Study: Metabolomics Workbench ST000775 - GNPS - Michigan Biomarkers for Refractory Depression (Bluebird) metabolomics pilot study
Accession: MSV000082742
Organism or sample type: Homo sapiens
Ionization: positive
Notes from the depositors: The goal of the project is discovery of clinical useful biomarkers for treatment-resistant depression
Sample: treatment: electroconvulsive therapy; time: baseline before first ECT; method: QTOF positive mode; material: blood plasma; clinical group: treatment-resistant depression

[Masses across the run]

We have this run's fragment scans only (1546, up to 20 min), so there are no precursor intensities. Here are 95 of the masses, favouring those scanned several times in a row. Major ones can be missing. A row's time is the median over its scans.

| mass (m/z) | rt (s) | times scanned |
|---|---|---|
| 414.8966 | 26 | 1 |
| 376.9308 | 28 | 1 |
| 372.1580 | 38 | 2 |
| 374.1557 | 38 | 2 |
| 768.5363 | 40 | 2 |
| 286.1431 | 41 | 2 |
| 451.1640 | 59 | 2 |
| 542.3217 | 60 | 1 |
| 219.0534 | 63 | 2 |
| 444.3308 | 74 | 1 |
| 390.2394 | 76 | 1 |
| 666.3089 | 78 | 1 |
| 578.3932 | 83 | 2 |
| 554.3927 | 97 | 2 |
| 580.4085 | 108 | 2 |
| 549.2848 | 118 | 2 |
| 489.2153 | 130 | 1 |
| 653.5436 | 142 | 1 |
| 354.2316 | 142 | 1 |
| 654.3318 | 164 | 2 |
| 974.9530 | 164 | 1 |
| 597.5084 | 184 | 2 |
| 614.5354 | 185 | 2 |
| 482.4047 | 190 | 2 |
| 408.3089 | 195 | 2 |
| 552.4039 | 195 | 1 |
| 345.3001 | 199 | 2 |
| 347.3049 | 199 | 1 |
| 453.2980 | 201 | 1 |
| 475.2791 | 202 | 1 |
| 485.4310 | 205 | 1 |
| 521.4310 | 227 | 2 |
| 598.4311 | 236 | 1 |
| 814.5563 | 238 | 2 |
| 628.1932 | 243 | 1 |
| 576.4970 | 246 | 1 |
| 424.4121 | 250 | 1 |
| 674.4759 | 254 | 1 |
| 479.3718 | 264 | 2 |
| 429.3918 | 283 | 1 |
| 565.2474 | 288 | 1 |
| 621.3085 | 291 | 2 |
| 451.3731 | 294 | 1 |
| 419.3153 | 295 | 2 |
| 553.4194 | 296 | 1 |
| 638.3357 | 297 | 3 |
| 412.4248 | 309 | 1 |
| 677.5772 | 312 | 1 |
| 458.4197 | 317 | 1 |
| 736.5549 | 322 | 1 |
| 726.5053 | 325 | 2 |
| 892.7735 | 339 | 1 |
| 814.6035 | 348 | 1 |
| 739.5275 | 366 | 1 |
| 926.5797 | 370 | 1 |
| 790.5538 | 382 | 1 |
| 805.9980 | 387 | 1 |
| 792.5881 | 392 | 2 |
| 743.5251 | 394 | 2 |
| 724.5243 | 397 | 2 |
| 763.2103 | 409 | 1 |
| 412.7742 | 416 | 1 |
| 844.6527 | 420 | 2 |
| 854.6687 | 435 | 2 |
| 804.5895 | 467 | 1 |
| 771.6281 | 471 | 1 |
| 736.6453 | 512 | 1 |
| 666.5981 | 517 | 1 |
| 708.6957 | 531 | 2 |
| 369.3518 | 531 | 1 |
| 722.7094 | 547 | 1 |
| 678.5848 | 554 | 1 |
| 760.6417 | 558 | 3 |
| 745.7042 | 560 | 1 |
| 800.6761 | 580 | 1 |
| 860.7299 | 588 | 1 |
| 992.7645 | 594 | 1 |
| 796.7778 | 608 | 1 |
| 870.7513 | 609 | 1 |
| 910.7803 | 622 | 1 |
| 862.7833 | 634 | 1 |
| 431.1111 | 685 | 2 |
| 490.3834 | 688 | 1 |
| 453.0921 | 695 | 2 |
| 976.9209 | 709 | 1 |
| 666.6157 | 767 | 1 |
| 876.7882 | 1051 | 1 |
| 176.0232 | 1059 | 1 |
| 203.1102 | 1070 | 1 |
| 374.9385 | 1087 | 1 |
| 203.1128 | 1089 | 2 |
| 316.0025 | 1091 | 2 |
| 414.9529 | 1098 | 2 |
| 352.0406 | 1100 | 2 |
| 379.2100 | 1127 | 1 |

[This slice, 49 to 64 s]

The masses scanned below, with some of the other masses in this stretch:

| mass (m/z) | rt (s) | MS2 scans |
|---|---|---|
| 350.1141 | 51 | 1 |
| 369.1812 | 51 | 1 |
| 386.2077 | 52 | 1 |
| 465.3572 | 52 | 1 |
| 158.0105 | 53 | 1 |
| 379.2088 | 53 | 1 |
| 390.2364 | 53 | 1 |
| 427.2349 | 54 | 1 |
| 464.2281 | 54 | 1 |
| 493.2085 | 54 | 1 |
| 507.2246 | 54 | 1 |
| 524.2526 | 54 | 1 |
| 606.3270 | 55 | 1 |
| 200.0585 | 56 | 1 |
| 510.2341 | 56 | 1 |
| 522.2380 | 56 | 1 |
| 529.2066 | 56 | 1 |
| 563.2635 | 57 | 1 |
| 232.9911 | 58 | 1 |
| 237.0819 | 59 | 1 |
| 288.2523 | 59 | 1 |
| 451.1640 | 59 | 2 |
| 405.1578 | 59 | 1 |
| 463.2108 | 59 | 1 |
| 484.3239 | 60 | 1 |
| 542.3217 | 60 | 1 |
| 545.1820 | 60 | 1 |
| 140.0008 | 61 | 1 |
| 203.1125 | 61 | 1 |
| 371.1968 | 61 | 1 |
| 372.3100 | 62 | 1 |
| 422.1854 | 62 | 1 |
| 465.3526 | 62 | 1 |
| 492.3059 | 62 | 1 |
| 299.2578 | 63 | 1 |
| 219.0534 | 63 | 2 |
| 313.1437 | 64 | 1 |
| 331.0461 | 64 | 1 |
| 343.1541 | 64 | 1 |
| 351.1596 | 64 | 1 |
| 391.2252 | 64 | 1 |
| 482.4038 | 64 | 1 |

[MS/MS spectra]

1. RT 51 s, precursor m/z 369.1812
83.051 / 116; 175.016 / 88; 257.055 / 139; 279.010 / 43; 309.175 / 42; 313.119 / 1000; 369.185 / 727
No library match. Formula candidates: C21H25N2O4+, score 0.30. Precursor loses C4H8 to 313.119.

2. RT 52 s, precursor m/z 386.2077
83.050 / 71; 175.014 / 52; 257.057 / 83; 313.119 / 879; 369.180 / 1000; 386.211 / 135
Fragments: 313.119 C15H22O5P+, 257.057 C11H14O5P+, 83.050 C5H7O+. Ion formula probably C19H33NO5P+.

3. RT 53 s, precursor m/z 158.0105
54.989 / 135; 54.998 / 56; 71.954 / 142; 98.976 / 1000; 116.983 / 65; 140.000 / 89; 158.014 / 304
Likely inorganic or metal-containing ion.

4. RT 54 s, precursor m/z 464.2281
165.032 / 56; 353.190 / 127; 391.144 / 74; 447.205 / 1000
Peaks explained: 447.205 C25H32KN2O3+, 391.144 C21H24KN2O3+, 353.190 C21H30KO2+, 165.032 C7H10KO2+. C25H35KN3O3+ fits the precursor's mass; [M+K]+ of C25H35N3O3. Structure not assigned.

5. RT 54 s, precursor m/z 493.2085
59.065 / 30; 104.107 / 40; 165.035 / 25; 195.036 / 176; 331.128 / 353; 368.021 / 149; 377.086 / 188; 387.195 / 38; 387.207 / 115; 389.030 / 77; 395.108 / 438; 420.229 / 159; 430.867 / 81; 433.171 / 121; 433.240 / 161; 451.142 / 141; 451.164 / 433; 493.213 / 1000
Ion formula probably C22H39O8P2+. This ion alone may not settle the call.

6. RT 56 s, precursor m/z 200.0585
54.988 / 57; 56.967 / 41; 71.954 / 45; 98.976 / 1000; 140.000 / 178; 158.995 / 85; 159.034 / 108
Likely calcium adduct ion: CaC7H14NO3+.

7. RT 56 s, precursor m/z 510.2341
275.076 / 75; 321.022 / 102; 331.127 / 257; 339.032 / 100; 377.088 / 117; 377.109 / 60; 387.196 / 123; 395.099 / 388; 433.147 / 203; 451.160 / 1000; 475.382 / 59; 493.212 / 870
Likely formula C22H38O8P2 ([M+NH4]+, ion C22H42NO8P2+).

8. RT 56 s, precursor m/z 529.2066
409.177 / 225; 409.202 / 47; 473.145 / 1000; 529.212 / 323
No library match. Formula candidates: C32H30N2NaO4+, score 0.31. Precursor loses C4H8 to 473.145.

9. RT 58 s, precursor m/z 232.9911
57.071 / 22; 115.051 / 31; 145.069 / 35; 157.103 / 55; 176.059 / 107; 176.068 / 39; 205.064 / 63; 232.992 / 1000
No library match. No formula scored well.

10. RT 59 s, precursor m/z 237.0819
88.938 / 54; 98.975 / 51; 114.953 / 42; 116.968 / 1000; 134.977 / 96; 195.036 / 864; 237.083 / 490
Likely inorganic or metal-containing ion.

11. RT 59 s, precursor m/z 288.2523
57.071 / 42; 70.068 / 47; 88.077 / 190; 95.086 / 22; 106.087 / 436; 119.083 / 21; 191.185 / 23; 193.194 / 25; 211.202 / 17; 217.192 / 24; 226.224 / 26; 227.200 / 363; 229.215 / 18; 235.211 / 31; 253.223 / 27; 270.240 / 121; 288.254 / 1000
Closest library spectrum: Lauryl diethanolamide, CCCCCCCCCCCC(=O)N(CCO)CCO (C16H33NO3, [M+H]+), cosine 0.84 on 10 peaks; too weak to name it. Formula candidates: C16H34NO3+, score 0.93. If C16H34NO3+: assigned ions: 229.215 C14H29O2+, 227.200 C14H27O2+, 106.087 C4H12NO2+, 95.086 C7H11+, 88.077 C4H10NO+, 57.071 C4H9+.

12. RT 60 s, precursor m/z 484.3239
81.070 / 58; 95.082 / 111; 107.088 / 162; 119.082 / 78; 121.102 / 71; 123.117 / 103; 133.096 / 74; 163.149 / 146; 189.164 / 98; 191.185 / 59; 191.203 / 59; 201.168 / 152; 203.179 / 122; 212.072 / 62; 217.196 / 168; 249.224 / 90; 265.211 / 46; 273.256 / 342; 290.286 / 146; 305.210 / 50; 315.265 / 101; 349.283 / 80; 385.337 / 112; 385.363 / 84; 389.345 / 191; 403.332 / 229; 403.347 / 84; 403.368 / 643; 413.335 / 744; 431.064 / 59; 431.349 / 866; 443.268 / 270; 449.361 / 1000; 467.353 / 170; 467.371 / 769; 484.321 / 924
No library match. No formula scored well. By mass alone: 163.149 C12H19+, 133.096 C5H13N2O2+, 123.117 C9H15+, 121.102 C9H13+, 81.070 C6H9+.

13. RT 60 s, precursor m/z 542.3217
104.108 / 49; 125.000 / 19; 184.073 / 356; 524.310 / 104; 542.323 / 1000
Fragments: 184.073 C5H15NO4P+, 104.108 C5H14NO+. [M+H]+ of LPC 20:5, C28H48NO7P (rule-based lipid annotation).

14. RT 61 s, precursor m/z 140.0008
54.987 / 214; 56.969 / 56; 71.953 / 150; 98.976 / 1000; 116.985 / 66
Likely inorganic or metal-containing ion.

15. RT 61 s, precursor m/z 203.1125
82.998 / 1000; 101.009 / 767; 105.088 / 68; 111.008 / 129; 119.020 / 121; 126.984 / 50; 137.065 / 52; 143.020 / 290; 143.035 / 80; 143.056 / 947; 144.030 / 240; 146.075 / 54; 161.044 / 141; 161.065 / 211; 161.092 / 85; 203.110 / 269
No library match. No formula scored well. By mass alone: 161.092 C6H13N2O3+.

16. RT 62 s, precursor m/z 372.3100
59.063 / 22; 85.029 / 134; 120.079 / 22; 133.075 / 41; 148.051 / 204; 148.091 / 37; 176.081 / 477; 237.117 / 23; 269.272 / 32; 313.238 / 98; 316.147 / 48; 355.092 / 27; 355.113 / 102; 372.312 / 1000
Ion formula probably C21H42NO4+.

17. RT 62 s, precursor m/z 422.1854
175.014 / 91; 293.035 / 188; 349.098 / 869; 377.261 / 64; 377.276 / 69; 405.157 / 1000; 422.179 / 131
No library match. No formula scored well.

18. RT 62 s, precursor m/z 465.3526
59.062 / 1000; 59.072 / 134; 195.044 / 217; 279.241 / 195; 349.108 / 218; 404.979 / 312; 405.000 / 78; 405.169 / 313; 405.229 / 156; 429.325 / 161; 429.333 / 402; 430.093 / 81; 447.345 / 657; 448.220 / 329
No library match. No formula scored well. Precursor loses H2O to 447.345, 2 H2O to 429.333.

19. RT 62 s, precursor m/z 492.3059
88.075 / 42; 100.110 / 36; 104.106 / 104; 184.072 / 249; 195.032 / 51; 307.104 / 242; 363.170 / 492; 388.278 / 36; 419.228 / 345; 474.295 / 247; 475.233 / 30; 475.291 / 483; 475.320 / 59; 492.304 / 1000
lysophosphatidylcholine; LPC 16:2; C24H46NO7P; [M+H]+. The chain is known only by its carbons and double bonds.

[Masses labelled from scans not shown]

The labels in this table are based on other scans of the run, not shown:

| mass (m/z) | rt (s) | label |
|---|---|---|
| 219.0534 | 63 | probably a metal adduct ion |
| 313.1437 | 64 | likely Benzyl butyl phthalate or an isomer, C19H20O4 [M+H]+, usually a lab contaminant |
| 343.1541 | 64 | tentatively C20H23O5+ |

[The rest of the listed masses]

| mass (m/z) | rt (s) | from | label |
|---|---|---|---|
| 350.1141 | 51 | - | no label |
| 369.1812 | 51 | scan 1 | no label |
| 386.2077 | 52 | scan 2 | tentatively C19H33NO5P+ |
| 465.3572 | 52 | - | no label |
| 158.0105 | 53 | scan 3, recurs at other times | probably an inorganic or metal-containing ion (perhaps background, or a peak's tail) |
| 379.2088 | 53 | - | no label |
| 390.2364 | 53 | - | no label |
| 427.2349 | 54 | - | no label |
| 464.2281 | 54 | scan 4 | probably C25H35N3O3 [M+K]+ |
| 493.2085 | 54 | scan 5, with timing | probably [M+H]+ of the molecule that gives 510.2341 (C22H38O8P2) |
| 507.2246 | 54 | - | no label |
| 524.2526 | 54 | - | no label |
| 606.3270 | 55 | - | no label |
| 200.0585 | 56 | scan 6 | probably a calcium adduct ion |
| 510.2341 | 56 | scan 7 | probably C22H38O8P2 [M+NH4]+ |
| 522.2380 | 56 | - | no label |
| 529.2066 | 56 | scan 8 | no label |
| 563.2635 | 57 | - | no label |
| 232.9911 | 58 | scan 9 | no label |
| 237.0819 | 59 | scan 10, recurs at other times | probably an inorganic or metal-containing ion (perhaps background, or a peak's tail) |
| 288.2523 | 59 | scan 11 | no label |
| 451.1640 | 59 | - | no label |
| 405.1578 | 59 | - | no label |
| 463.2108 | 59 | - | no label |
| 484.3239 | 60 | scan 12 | no label |
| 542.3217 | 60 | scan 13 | LPC 20:5, C28H48NO7P [M+H]+ |
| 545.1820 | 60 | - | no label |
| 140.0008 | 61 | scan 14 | probably an inorganic or metal-containing ion |
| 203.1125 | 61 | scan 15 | no label |
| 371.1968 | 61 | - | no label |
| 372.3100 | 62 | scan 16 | tentatively C21H42NO4+ |
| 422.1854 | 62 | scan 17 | no label |
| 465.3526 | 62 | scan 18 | no label |
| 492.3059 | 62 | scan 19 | LPC 16:2, C24H46NO7P [M+H]+ |
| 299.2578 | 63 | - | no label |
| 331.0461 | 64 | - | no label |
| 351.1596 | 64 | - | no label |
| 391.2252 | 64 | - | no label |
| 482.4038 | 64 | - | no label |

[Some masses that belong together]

- At 56 s, 2 masses probably come from one molecule, C22H38O8P2: 510.2341 [M+NH4]+ and 493.2085 [M+H]+.